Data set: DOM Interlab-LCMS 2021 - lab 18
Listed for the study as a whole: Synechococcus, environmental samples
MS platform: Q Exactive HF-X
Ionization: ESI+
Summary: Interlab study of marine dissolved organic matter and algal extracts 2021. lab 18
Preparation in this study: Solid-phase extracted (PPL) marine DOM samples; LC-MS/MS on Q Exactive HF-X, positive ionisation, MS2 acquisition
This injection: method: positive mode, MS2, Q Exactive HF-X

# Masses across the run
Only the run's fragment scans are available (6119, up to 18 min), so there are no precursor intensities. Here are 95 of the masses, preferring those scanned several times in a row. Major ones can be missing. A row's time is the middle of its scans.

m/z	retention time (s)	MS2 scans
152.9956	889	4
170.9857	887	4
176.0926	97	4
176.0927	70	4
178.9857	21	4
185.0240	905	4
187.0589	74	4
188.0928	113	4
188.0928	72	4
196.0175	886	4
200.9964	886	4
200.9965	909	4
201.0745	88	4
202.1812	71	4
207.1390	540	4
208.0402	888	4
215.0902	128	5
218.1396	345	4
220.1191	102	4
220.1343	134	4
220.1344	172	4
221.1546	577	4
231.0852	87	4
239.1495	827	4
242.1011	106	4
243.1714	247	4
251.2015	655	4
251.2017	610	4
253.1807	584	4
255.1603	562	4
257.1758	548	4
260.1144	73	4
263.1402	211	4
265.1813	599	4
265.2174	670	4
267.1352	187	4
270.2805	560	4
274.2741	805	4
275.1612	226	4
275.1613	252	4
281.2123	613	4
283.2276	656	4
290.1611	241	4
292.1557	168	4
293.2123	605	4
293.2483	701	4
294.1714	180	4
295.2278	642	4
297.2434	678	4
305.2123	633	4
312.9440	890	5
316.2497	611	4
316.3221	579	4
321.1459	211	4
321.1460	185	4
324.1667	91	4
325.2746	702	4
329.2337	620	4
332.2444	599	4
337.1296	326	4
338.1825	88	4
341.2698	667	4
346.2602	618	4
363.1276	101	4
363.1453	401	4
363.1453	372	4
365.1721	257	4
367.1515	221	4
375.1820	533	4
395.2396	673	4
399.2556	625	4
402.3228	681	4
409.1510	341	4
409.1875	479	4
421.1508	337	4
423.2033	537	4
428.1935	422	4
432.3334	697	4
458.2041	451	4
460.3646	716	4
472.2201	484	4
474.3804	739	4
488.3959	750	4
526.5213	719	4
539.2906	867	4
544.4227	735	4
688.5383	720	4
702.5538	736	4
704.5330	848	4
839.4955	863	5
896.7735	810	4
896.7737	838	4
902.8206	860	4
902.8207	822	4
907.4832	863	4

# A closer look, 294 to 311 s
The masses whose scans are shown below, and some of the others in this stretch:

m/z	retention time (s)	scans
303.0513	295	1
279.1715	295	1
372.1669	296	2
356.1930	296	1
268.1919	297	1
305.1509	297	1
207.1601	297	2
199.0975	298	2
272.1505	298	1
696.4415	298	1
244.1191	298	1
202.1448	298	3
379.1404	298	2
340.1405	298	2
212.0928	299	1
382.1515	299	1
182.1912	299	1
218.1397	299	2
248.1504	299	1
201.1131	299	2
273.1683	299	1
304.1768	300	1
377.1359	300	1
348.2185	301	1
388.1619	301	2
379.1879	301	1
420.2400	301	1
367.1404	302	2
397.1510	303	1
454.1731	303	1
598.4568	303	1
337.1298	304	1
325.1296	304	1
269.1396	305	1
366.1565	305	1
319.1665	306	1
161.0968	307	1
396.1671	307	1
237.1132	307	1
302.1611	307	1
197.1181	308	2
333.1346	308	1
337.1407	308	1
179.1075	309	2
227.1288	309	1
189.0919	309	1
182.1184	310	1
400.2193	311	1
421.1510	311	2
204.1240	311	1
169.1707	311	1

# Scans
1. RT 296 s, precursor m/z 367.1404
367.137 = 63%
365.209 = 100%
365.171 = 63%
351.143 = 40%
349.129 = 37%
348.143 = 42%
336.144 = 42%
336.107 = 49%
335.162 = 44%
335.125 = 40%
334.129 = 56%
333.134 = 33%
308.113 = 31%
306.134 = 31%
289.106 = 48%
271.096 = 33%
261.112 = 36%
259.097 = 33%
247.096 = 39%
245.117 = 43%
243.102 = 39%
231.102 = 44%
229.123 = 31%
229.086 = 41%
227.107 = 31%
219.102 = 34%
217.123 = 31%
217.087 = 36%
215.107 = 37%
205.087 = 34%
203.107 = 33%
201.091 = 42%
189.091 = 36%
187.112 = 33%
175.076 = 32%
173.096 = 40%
Ion C18H23O8+, likely [M+H]+ of C18H22O8; structure open.
Assigned peaks: 173.096: C12H13O+ | 175.076: C11H11O2+ | 187.112: C13H15O+ | 189.091: C12H13O2+ | 201.091: C13H13O2+ | 203.107: C13H15O2+ | 205.087: C12H13O3+ | 215.107: C14H15O2+ | 217.087: C13H13O3+ | 217.123: C14H17O2+ | 219.102: C13H15O3+ | 227.107: C15H15O2+ | 229.086: C14H13O3+ | 229.123: C15H17O2+ | 231.102: C14H15O3+ | 243.102: C15H15O3+ | 245.117: C15H17O3+ | 247.096: C14H15O4+ | 259.097: C15H15O4+ | 261.112: C15H17O4+ | 271.096: C16H15O4+ | 289.106: C16H17O5+ loss of C2H6O3 | 349.129: C18H21O7+ loss of H2O | 367.137: C18H23O8+ (precursor)

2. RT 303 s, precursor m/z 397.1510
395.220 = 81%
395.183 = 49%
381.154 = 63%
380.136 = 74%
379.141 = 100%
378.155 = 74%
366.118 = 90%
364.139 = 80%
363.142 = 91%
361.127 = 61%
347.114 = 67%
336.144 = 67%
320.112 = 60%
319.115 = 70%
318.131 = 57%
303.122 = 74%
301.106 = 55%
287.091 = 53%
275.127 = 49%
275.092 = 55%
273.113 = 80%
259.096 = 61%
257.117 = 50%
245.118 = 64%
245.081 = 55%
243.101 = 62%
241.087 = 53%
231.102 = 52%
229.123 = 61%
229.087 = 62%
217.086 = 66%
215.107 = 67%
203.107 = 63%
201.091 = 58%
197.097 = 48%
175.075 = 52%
Ion formula C19H25O9+; adduct and structure open.
Assigned peaks: 175.075: C11H11O2+ | 197.097: C14H13O+ | 201.091: C13H13O2+ | 203.107: C13H15O2+ | 215.107: C14H15O2+ | 217.086: C13H13O3+ | 229.087: C14H13O3+ | 229.123: C15H17O2+ | 231.102: C14H15O3+ | 243.101: C15H15O3+ | 245.081: C14H13O4+ | 245.118: C15H17O3+ | 257.117: C16H17O3+ | 259.096: C15H15O4+ | 273.113: C16H17O4+ | 275.092: C15H15O5+ | 275.127: C16H19O4+ | 287.091: C16H15O5+ | 303.122: C17H19O5+ loss of C2H6O4 | 318.131: C14H22O8+• | 320.112: C13H20O9+• | 347.114: C18H19O7+ | 379.141: C19H23O8+ loss of H2O

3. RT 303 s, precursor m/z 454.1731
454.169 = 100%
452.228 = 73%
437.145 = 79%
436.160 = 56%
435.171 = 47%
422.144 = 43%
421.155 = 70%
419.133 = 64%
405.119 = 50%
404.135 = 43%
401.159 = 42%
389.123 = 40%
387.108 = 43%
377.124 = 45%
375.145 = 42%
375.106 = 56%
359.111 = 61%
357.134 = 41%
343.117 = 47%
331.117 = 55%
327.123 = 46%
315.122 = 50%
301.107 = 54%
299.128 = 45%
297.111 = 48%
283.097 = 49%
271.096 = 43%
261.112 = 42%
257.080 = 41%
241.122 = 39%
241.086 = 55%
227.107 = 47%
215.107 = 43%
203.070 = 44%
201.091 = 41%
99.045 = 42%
Best ion formula, uncertain: C21H28NO10+.
Assigned peaks: 99.045: C5H7O2+ | 201.091: C13H13O2+ | 203.070: C12H11O3+ | 215.107: C14H15O2+ | 227.107: C15H15O2+ | 241.086: C15H13O3+ | 241.122: C16H17O2+ | 257.080: C15H13O4+ | 261.112: C15H17O4+ | 271.096: C16H15O4+ | 297.111: C18H17O4+ | 299.128: C18H19O4+ | 301.107: C17H17O5+ | 315.122: C18H19O5+ | 327.123: C19H19O5+ | 331.117: C18H19O6+ | 343.117: C19H19O6+ | 357.134: C20H21O6+ | 375.106: C19H19O8+ | 375.145: C20H23O7+ loss of CH5NO3 | 377.124: C19H21O8+ loss of C2H7NO2 | 387.108: C20H19O8+ | 389.123: C20H21O8+ | 404.135: C20H22NO8+ | 405.119: C20H21O9+ | 419.133: C21H23O9+ loss of H2O + NH3 | 422.144: C20H24NO9+ loss of CH4O | 436.160: C21H26NO9+ loss of H2O | 437.145: C21H25O10+ loss of NH3 | 454.169: C21H28NO10+ (precursor)

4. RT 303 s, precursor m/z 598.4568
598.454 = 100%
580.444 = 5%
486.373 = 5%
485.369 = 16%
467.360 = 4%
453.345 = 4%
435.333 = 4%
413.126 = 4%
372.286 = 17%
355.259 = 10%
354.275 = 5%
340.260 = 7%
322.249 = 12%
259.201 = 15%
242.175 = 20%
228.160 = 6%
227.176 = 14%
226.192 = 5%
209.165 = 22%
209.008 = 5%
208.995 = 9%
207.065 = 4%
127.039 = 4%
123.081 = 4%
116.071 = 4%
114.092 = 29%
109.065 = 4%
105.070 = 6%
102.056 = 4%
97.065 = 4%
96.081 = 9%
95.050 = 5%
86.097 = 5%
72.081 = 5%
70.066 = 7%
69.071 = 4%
Ion C31H60N5O6+, likely [M+H]+ of C31H59N5O6; structure open.
Assigned peaks: 69.071: C5H9+ | 70.066: C4H8N+ | 72.081: C4H10N+ | 86.097: C5H12N+ | 95.050: C6H7O+ | 96.081: C6H10N+ | 97.065: C6H9O+ | 102.056: C4H8NO2+ | 105.070: C8H9+ | 109.065: C7H9O+ | 114.092: C6H12NO+ | 116.071: C5H10NO2+ | 123.081: C8H11O+ | 127.039: C6H7O3+ | 207.065: C11H11O4+ | 209.008: C9H5O6+ | 209.165: C12H21N2O+ | 226.192: C12H24N3O+ | 227.176: C12H23N2O2+ | 228.160: C12H22NO3+ | 242.175: C13H24NO3+ | 259.201: C13H27N2O3+ | 322.249: C18H32N3O2+ | 340.260: C18H34N3O3+ | 354.275: C19H36N3O3+ | 355.259: C19H35N2O4+ | 372.286: C19H38N3O4+ | 435.333: C24H43N4O3+ | 453.345: C24H45N4O4+ | 467.360: C25H47N4O4+ | 485.369: C25H49N4O5+ | 580.444: C31H58N5O5+ loss of H2O | 598.454: C31H60N5O6+ (precursor)
Structure candidates for C31H59N5O6 [M+H]+, most likely first: 0.18 COC(=O)CCCCCNC(=O)CCCCCNC(=O)CCCCCNC(=O)CCCCCNC(=O)CCCCCN (in silico) | 0.82 not listed

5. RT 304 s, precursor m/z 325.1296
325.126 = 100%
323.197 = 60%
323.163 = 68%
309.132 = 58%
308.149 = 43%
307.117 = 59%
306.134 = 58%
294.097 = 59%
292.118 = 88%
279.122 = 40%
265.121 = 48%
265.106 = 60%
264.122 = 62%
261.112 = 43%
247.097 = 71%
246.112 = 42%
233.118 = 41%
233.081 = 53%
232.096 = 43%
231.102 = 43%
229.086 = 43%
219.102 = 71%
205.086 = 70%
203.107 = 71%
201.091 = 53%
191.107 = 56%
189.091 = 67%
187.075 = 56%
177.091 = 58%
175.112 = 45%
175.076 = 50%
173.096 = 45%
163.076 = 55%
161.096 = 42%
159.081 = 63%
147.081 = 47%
Ion C16H21O7+, likely [M+H]+ of C16H20O7; structure open.
Assigned peaks: 147.081: C10H11O+ | 159.081: C11H11O+ | 161.096: C11H13O+ | 163.076: C10H11O2+ | 173.096: C12H13O+ | 175.076: C11H11O2+ | 175.112: C12H15O+ | 177.091: C11H13O2+ | 187.075: C12H11O2+ | 189.091: C12H13O2+ | 191.107: C12H15O2+ | 201.091: C13H13O2+ | 203.107: C13H15O2+ | 205.086: C12H13O3+ | 219.102: C13H15O3+ | 229.086: C14H13O3+ | 231.102: C14H15O3+ loss of C2H6O4 | 233.081: C13H13O4+ loss of C3H8O3 | 233.118: C14H17O3+ loss of C2H4O4 | 247.097: C14H15O4+ loss of C2H6O3 | 261.112: C15H17O4+ loss of CH2O2 + H2O | 265.106: C14H17O5+ loss of C2H4O2 | 279.122: C15H19O5+ loss of CH2O2 | 307.117: C16H19O6+ loss of H2O | 325.126: C16H21O7+ (precursor)

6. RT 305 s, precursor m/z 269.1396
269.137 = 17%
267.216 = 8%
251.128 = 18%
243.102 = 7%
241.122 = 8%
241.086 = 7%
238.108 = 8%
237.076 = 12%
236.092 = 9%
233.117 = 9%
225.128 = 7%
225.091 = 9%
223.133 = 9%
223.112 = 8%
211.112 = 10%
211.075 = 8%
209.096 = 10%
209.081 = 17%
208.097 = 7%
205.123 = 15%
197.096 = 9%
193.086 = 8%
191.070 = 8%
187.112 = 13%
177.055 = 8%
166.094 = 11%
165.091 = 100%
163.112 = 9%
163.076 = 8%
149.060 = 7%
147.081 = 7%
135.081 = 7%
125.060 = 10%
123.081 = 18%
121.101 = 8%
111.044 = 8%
Ion C14H21O5+, likely [M+H]+ of C14H20O5; structure open.
Assigned peaks: 111.044: C6H7O2+ | 121.101: C9H13+ | 123.081: C8H11O+ | 125.060: C7H9O2+ | 135.081: C9H11O+ | 147.081: C10H11O+ | 149.060: C9H9O2+ | 163.076: C10H11O2+ | 163.112: C11H15O+ | 165.091: C10H13O2+ | 187.112: C13H15O+ | 191.070: C11H11O3+ | 193.086: C11H13O3+ loss of C3H8O2 | 197.096: C14H13O+ | 205.123: C13H17O2+ loss of CH2O2 + H2O | 209.081: C11H13O4+ loss of C3H8O | 223.133: C13H19O3+ loss of CH2O2 | 233.117: C14H17O3+ loss of 2 H2O | 251.128: C14H19O4+ loss of H2O | 269.137: C14H21O5+ (precursor)

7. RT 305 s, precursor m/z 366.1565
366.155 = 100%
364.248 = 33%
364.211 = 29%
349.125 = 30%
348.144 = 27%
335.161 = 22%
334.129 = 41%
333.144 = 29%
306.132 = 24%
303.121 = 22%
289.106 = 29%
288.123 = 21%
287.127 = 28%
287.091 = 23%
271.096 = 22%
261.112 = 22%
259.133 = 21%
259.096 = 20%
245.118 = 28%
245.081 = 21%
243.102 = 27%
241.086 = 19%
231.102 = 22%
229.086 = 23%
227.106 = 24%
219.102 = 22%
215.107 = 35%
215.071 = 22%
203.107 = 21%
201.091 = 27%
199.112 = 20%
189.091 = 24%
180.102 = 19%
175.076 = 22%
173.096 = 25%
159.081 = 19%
Best ion formula, uncertain: C18H24NO7+.
Assigned peaks: 159.081: C11H11O+ | 173.096: C12H13O+ | 175.076: C11H11O2+ | 180.102: C10H14NO2+ | 189.091: C12H13O2+ | 199.112: C14H15O+ | 201.091: C13H13O2+ | 203.107: C13H15O2+ | 215.071: C13H11O3+ | 215.107: C14H15O2+ | 219.102: C13H15O3+ | 227.106: C15H15O2+ | 229.086: C14H13O3+ | 231.102: C14H15O3+ | 241.086: C15H13O3+ | 243.102: C15H15O3+ | 245.081: C14H13O4+ | 245.118: C15H17O3+ | 259.096: C15H15O4+ | 259.133: C16H19O3+ | 261.112: C15H17O4+ | 271.096: C16H15O4+ | 287.091: C16H15O5+ | 288.123: C16H18NO4+ loss of C2H6O3 | 334.129: C17H20NO6+ loss of CH4O | 348.144: C18H22NO6+ loss of H2O | 366.155: C18H24NO7+ (precursor)

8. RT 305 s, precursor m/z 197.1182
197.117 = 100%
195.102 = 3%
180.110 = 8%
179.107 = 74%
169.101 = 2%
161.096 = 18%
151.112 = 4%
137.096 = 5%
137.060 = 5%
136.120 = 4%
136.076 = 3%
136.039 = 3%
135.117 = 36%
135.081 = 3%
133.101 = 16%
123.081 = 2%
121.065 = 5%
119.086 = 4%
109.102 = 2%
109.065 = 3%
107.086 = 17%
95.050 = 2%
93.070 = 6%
Loliolide, C11H16O3, [M+H]+, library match (level 2). SMILES CC1(C)CC(O)CC2(C)OC(=O)C=C12. Class: Organoheterocyclic compounds / Benzofurans.
Assigned peaks: 93.070: C7H9+ | 95.050: C6H7O+ | 107.086: C8H11+ loss of C3H6O3 | 109.065: C7H9O+ loss of C4H8O2 | 109.102: C8H13+ loss of C3H4O3 | 119.086: C9H11+ loss of C2H6O3 | 121.065: C8H9O+ loss of C3H8O2 | 123.081: C8H11O+ loss of C3H6O2 | 133.101: C10H13+ loss of CH2O2 + H2O | 135.081: C9H11O+ loss of C2H6O2 | 135.117: C10H15+ loss of CH2O3 | 137.060: C8H9O2+ loss of C3H8O | 137.096: C9H13O+ loss of C2H4O2 | 151.112: C10H15O+ loss of CH2O2 | 161.096: C11H13O+ loss of 2 H2O | 179.107: C11H15O2+ loss of H2O | 197.117: C11H17O3+ (precursor)

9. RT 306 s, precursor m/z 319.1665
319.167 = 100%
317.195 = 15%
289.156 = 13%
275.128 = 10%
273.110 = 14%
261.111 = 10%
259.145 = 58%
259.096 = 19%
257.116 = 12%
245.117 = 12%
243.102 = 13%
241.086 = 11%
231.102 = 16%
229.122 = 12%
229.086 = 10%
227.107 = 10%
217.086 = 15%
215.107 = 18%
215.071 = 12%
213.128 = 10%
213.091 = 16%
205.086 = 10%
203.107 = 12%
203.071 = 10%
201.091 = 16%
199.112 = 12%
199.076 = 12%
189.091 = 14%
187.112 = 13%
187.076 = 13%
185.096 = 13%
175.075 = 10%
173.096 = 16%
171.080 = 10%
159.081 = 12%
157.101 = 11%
Precursor loses CH2O to 289.156, C2H4O2 to 259.145. Fragments with one fitting formula: 157.101 C12H13+.

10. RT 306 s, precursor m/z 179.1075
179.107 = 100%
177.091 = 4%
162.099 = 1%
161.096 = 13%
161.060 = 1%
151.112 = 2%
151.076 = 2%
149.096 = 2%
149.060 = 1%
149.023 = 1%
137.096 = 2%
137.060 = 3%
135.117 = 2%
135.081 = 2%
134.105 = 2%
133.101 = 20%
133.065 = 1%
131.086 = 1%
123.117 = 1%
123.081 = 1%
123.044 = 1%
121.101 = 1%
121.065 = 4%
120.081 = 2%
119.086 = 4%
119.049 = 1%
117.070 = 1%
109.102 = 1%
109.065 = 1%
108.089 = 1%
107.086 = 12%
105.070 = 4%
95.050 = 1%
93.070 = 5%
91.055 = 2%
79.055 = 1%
Formula only (level 4): ion C11H15O2+; adduct uncertain.
Assigned peaks: 79.055: C6H7+ | 91.055: C7H7+ loss of C4H8O2 | 93.070: C7H9+ loss of C4H6O2 | 95.050: C6H7O+ loss of C5H8O | 105.070: C8H9+ loss of C3H6O2 | 107.086: C8H11+ loss of C3H4O2 | 109.065: C7H9O+ loss of C4H6O | 109.102: C8H13+ loss of C3H2O2 | 117.070: C9H9+ loss of C2H6O2 | 119.049: C8H7O+ loss of C3H8O | 119.086: C9H11+ loss of C2H4O2 | 121.065: C8H9O+ loss of C3H6O | 121.101: C9H13+ loss of C2H2O2 | 123.044: C7H7O2+ loss of C4H8 | 123.081: C8H11O+ loss of C3H4O | 123.117: C9H15+ loss of C2O2 | 131.086: C10H11+ loss of CH4O2 | 133.065: C9H9O+ loss of C2H6O | 133.101: C10H13+ loss of CH2O2 | 135.081: C9H11O+ loss of C2H4O | 135.117: C10H15+ loss of CO2 | 137.060: C8H9O2+ loss of C3H6 | 137.096: C9H13O+ loss of C2H2O | 149.060: C9H9O2+ loss of C2H6 | 149.096: C10H13O+ loss of CH2O | 151.076: C9H11O2+ loss of C2H4 | 151.112: C10H15O+ loss of CO | 161.096: C11H13O+ loss of H2O | 179.107: C11H15O2+ (precursor)

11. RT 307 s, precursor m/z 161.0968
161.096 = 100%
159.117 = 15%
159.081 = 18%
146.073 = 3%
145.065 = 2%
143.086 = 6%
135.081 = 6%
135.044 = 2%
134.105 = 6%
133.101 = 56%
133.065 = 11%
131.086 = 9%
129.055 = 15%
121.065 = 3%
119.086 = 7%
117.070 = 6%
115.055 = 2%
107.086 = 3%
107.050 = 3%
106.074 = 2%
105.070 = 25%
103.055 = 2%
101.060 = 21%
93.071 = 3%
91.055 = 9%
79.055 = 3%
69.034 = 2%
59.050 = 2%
Ion formula C11H13O+; adduct and structure open.
Assigned peaks: 79.055: C6H7+ loss of C5H6O | 91.055: C7H7+ loss of C4H6O | 93.071: C7H9+ loss of C4H4O | 105.070: C8H9+ loss of C3H4O | 107.050: C7H7O+ loss of C4H6 | 107.086: C8H11+ loss of C3H2O | 115.055: C9H7+ loss of C2H6O | 117.070: C9H9+ loss of C2H4O | 119.086: C9H11+ loss of C2H2O | 121.065: C8H9O+ loss of C3H4 | 131.086: C10H11+ loss of CH2O | 133.065: C9H9O+ loss of C2H4 | 133.101: C10H13+ loss of CO | 135.081: C9H11O+ loss of C2H2 | 143.086: C11H11+ loss of H2O | 145.065: C10H9O+ loss of CH4 | 161.096: C11H13O+ (precursor)

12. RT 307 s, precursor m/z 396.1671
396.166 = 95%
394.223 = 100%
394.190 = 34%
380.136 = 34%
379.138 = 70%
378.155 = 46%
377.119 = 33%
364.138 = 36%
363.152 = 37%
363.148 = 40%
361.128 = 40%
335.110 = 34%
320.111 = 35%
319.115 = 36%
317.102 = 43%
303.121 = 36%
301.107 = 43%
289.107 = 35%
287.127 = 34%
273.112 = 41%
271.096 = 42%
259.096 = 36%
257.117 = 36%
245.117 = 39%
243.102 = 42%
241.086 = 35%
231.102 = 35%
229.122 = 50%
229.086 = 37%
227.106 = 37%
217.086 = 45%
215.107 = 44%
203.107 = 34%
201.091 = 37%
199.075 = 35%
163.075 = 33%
Best ion formula, uncertain: C19H26NO8+.
Assigned peaks: 163.075: C10H11O2+ | 199.075: C13H11O2+ | 201.091: C13H13O2+ | 203.107: C13H15O2+ | 215.107: C14H15O2+ | 217.086: C13H13O3+ | 227.106: C15H15O2+ | 229.086: C14H13O3+ | 229.122: C15H17O2+ | 231.102: C14H15O3+ | 243.102: C15H15O3+ | 245.117: C15H17O3+ | 257.117: C16H17O3+ | 259.096: C15H15O4+ | 271.096: C16H15O4+ | 273.112: C16H17O4+ | 287.127: C17H19O4+ | 289.107: C16H17O5+ | 301.107: C17H17O5+ | 317.102: C17H17O6+ | 361.128: C19H21O7+ loss of H2O + NH3 | 364.138: C18H22NO7+ loss of CH4O | 378.155: C19H24NO7+ loss of H2O | 379.138: C19H23O8+ loss of NH3 | 380.136: C18H22NO8+ loss of CH4 | 396.166: C19H26NO8+ (precursor)

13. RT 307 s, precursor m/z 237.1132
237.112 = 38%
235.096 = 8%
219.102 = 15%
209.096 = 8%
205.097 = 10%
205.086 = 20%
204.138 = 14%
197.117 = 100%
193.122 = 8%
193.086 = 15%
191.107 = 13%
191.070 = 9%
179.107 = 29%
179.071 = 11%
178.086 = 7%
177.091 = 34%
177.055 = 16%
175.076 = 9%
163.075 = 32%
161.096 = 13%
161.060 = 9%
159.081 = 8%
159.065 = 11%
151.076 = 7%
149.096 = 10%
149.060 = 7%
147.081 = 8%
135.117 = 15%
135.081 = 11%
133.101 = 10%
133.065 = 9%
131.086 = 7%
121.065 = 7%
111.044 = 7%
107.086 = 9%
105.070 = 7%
Ion C13H17O4+, likely [M+H]+ of C13H16O4; structure open.
Assigned peaks: 105.070: C8H9+ | 107.086: C8H11+ | 111.044: C6H7O2+ | 121.065: C8H9O+ | 131.086: C10H11+ | 133.065: C9H9O+ | 133.101: C10H13+ | 135.081: C9H11O+ | 135.117: C10H15+ | 147.081: C10H11O+ loss of C3H6O3 | 149.060: C9H9O2+ loss of C4H8O2 | 149.096: C10H13O+ loss of C3H4O3 | 151.076: C9H11O2+ loss of C4H6O2 | 159.065: C7H11O4+ loss of C6H6 | 159.081: C11H11O+ loss of C2H6O3 | 161.060: C10H9O2+ loss of C3H8O2 | 161.096: C11H13O+ loss of C2H4O3 | 163.075: C10H11O2+ loss of C3H6O2 | 175.076: C11H11O2+ loss of C2H6O2 | 177.055: C10H9O3+ loss of C3H8O | 177.091: C11H13O2+ loss of C2H4O2 | 179.071: C10H11O3+ loss of C3H6O | 179.107: C11H15O2+ loss of C2H2O2 | 191.070: C11H11O3+ loss of C2H6O | 191.107: C12H15O2+ loss of CH2O2 | 193.086: C11H13O3+ loss of C2H4O | 193.122: C12H17O2+ loss of CO2 | 205.086: C12H13O3+ loss of CH4O | 219.102: C13H15O3+ loss of H2O | 237.112: C13H17O4+ (precursor)

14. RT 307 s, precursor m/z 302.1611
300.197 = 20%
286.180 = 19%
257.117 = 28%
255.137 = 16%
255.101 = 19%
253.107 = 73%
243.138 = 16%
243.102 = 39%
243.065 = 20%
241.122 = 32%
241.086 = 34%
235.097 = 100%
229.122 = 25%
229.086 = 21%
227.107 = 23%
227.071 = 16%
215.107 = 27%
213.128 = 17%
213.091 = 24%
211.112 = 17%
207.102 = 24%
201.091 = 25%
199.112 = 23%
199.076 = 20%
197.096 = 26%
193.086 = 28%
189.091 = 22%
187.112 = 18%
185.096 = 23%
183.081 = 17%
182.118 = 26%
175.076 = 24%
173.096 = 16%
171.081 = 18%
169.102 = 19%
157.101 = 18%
Ion formula C14H24NO6+; adduct and structure open.
Assigned peaks: 157.101: C12H13+ | 169.102: C13H13+ | 171.081: C12H11O+ | 173.096: C12H13O+ | 175.076: C11H11O2+ | 182.118: C10H16NO2+ | 183.081: C13H11O+ | 185.096: C13H13O+ | 187.112: C13H15O+ | 189.091: C12H13O2+ | 193.086: C11H13O3+ | 199.076: C13H11O2+ | 201.091: C13H13O2+ | 207.102: C12H15O3+ | 213.091: C14H13O2+ | 235.097: C13H15O4+ | 253.107: C13H17O5+

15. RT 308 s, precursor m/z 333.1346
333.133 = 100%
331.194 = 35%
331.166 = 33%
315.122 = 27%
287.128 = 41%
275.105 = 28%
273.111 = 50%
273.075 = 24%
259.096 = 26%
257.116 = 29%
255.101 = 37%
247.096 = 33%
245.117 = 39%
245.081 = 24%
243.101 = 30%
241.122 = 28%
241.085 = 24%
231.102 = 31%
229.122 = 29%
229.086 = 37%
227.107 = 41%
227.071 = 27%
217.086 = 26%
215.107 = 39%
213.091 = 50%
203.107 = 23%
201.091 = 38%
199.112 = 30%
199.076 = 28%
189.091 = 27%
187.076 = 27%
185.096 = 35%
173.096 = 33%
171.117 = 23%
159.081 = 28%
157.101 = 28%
Ion formula C18H21O6+; adduct and structure open.
Assigned peaks: 157.101: C12H13+ | 159.081: C11H11O+ | 171.117: C13H15+ | 173.096: C12H13O+ | 185.096: C13H13O+ | 187.076: C12H11O2+ | 189.091: C12H13O2+ | 199.076: C13H11O2+ | 199.112: C14H15O+ | 201.091: C13H13O2+ | 203.107: C13H15O2+ | 213.091: C14H13O2+ | 215.107: C14H15O2+ | 217.086: C13H13O3+ | 227.071: C14H11O3+ | 227.107: C15H15O2+ | 229.086: C14H13O3+ | 229.122: C15H17O2+ | 231.102: C14H15O3+ | 241.085: C15H13O3+ loss of C3H8O3 | 241.122: C16H17O2+ loss of C2H4O4 | 243.101: C15H15O3+ loss of C3H6O3 | 245.081: C14H13O4+ loss of C4H8O2 | 245.117: C15H17O3+ loss of C3H4O3 | 247.096: C14H15O4+ loss of C4H6O2 | 255.101: C16H15O3+ loss of C2H6O3 | 259.096: C15H15O4+ loss of C3H6O2 | 273.075: C15H13O5+ loss of C3H8O | 287.128: C17H19O4+ loss of CH2O2 | 315.122: C18H19O5+ loss of H2O | 333.133: C18H21O6+ (precursor)

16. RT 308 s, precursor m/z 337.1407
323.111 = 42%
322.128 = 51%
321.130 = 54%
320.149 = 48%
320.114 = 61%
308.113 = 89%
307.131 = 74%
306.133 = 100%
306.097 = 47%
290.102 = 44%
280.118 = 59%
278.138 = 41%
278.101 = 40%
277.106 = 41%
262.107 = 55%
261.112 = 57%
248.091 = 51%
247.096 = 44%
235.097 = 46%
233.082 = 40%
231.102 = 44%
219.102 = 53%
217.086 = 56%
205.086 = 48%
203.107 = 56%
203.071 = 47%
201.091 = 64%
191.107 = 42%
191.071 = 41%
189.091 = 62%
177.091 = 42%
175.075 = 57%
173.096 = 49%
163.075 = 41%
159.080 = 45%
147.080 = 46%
Best ion formula, uncertain: C16H21N2O6+.
Assigned peaks: 147.080: C10H11O+ | 159.080: C11H11O+ | 163.075: C10H11O2+ | 173.096: C12H13O+ | 175.075: C11H11O2+ | 177.091: C11H13O2+ | 189.091: C12H13O2+ | 191.071: C11H11O3+ | 191.107: C12H15O2+ | 201.091: C13H13O2+ | 203.071: C12H11O3+ | 203.107: C13H15O2+ | 205.086: C12H13O3+ | 217.086: C13H13O3+ | 219.102: C13H15O3+ | 231.102: C14H15O3+ | 233.082: C13H13O4+ | 235.097: C13H15O4+ | 247.096: C14H15O4+ loss of C2H6N2O2 | 248.091: C13H14NO4+ loss of C3H7NO2 | 261.112: C15H17O4+ loss of CH4N2O2 | 262.107: C14H16NO4+ loss of C2H5NO2 | 277.106: C15H17O5+ loss of CH4N2O | 278.101: C14H16NO5+ loss of C2H5NO | 278.138: C15H20NO4+ loss of CHNO2 | 280.118: C14H18NO5+ loss of C2H3NO | 290.102: C15H16NO5+ loss of CH5NO | 306.097: C15H16NO6+ loss of CH5N | 307.131: C15H19N2O5+ loss of CH2O | 308.113: C15H18NO6+ loss of CH3N | 320.114: C16H18NO6+ loss of NH3

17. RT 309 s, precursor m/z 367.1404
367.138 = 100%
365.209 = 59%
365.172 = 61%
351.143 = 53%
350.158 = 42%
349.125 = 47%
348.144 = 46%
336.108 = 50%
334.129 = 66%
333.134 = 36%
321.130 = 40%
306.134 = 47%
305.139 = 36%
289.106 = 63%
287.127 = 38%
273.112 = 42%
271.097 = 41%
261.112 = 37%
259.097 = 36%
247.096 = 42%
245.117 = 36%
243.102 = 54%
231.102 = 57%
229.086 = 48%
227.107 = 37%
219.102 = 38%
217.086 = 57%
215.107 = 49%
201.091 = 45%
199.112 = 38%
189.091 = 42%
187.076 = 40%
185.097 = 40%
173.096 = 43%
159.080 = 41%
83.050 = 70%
Ion C18H23O8+, likely [M+H]+ of C18H22O8; structure open.
Assigned peaks: 83.050: C5H7O+ | 159.080: C11H11O+ | 173.096: C12H13O+ | 185.097: C13H13O+ | 187.076: C12H11O2+ | 189.091: C12H13O2+ | 199.112: C14H15O+ | 201.091: C13H13O2+ | 215.107: C14H15O2+ | 217.086: C13H13O3+ | 219.102: C13H15O3+ | 227.107: C15H15O2+ | 229.086: C14H13O3+ | 231.102: C14H15O3+ | 243.102: C15H15O3+ | 245.117: C15H17O3+ | 247.096: C14H15O4+ | 259.097: C15H15O4+ | 261.112: C15H17O4+ | 271.097: C16H15O4+ | 273.112: C16H17O4+ loss of C2H6O4 | 287.127: C17H19O4+ loss of CH4O4 | 289.106: C16H17O5+ loss of C2H6O3 | 305.139: C17H21O5+ loss of CH2O3 | 367.138: C18H23O8+ (precursor)

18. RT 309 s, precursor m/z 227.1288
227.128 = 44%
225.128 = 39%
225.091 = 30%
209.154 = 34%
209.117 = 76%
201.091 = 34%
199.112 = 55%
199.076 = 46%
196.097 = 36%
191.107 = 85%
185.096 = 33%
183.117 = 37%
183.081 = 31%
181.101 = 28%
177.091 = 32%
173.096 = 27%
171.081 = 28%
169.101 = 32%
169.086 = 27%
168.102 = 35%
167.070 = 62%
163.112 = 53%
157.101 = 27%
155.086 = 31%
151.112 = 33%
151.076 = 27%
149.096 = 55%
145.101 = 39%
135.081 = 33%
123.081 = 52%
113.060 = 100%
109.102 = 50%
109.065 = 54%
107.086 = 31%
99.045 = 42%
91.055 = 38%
Ion formula C12H19O4+; adduct and structure open.
Assigned peaks: 91.055: C7H7+ | 99.045: C5H7O2+ | 107.086: C8H11+ | 109.065: C7H9O+ | 109.102: C8H13+ | 113.060: C6H9O2+ | 123.081: C8H11O+ | 135.081: C9H11O+ loss of C3H8O3 | 145.101: C11H13+ | 149.096: C10H13O+ loss of C2H6O3 | 151.076: C9H11O2+ loss of C3H8O2 | 151.112: C10H15O+ loss of C2H4O3 | 155.086: C12H11+ | 163.112: C11H15O+ loss of CH2O2 + H2O | 167.070: C9H11O3+ loss of C3H8O | 169.086: C9H13O3+ loss of C3H6O | 173.096: C12H13O+ loss of 3 H2O | 177.091: C11H13O2+ | 191.107: C12H15O2+ loss of 2 H2O | 209.117: C12H17O3+ loss of H2O | 227.128: C12H19O4+ (precursor)

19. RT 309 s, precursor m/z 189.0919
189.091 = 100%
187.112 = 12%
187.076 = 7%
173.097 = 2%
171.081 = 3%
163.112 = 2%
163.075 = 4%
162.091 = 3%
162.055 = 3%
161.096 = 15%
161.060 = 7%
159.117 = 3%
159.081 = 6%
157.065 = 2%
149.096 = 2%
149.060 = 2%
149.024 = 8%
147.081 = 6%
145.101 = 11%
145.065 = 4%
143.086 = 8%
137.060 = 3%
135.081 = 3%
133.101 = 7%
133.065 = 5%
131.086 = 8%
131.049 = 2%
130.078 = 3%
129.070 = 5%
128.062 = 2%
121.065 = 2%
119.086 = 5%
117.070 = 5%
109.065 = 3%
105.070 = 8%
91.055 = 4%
Ion formula C12H13O2+; adduct and structure open.
Assigned peaks: 91.055: C7H7+ loss of C5H6O2 | 105.070: C8H9+ loss of C4H4O2 | 109.065: C7H9O+ loss of C5H4O | 117.070: C9H9+ loss of C3H4O2 | 119.086: C9H11+ loss of C3H2O2 | 121.065: C8H9O+ loss of C4H4O | 128.062: C10H8+• | 129.070: C10H9+ loss of C2H4O2 | 130.078: C10H10+• | 131.049: C9H7O+ loss of C3H6O | 131.086: C10H11+ loss of C2H2O2 | 133.065: C9H9O+ loss of C3H4O | 133.101: C10H13+ loss of C2O2 | 135.081: C9H11O+ loss of C3H2O | 137.060: C8H9O2+ loss of C4H4 | 143.086: C11H11+ loss of CH2O2 | 145.065: C10H9O+ loss of C2H4O | 145.101: C11H13+ loss of CO2 | 147.081: C10H11O+ loss of C2H2O | 149.060: C9H9O2+ loss of C3H4 | 157.065: C11H9O+ loss of CH4O | 159.081: C11H11O+ loss of CH2O | 161.060: C10H9O2+ loss of C2H4 | 161.096: C11H13O+ loss of CO | 163.075: C10H11O2+ loss of C2H2 | 171.081: C12H11O+ loss of H2O | 189.091: C12H13O2+ (precursor)

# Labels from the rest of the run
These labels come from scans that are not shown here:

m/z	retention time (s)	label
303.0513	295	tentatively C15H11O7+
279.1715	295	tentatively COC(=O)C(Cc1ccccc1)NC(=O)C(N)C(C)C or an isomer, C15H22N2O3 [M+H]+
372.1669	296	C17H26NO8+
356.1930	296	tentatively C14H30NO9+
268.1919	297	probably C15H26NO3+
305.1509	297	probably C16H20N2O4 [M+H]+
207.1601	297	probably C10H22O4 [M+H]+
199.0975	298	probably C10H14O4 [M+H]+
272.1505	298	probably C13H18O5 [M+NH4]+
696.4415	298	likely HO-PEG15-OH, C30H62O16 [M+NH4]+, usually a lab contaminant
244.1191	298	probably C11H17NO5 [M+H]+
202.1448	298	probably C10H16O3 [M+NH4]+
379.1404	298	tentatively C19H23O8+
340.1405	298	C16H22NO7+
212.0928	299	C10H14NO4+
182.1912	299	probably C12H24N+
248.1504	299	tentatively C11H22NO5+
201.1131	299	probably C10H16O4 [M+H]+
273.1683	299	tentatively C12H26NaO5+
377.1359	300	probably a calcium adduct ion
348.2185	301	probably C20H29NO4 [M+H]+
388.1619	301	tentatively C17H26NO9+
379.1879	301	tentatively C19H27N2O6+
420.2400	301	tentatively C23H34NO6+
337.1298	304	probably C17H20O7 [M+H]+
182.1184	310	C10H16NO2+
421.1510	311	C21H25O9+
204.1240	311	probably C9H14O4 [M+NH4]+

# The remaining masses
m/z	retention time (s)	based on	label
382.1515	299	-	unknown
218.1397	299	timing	probably [M+NH4]+ of the molecule that gives 201.1131 (C10H16O4)
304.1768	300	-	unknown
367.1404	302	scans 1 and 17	probably C18H22O8 [M+H]+
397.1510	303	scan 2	C19H25O9+
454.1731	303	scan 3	tentatively C21H28NO10+
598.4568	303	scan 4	probably C31H59N5O6 [M+H]+
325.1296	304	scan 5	probably C16H20O7 [M+H]+
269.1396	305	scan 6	probably C14H20O5 [M+H]+
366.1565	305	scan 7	tentatively C18H24NO7+
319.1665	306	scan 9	unknown
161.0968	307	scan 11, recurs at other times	C11H13O+ (perhaps background, or a peak's tail)
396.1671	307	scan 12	tentatively C19H26NO8+
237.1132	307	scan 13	probably C13H16O4 [M+H]+
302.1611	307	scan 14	C14H24NO6+
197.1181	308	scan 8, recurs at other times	putatively Loliolide, C11H16O3 [M+H]+ (perhaps background, or a peak's tail)
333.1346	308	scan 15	C18H21O6+
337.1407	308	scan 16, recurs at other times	tentatively C16H21N2O6+ (perhaps background, or a peak's tail)
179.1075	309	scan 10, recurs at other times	C11H15O2+ (perhaps background, or a peak's tail)
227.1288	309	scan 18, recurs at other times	C12H19O4+ (perhaps background, or a peak's tail)
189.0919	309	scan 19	C12H13O2+
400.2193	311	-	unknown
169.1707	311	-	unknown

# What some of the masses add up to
- At 299 s, 2 masses probably come from one molecule, C10H16O4: 201.1131 [M+H]+ and 218.1397 [M+NH4]+.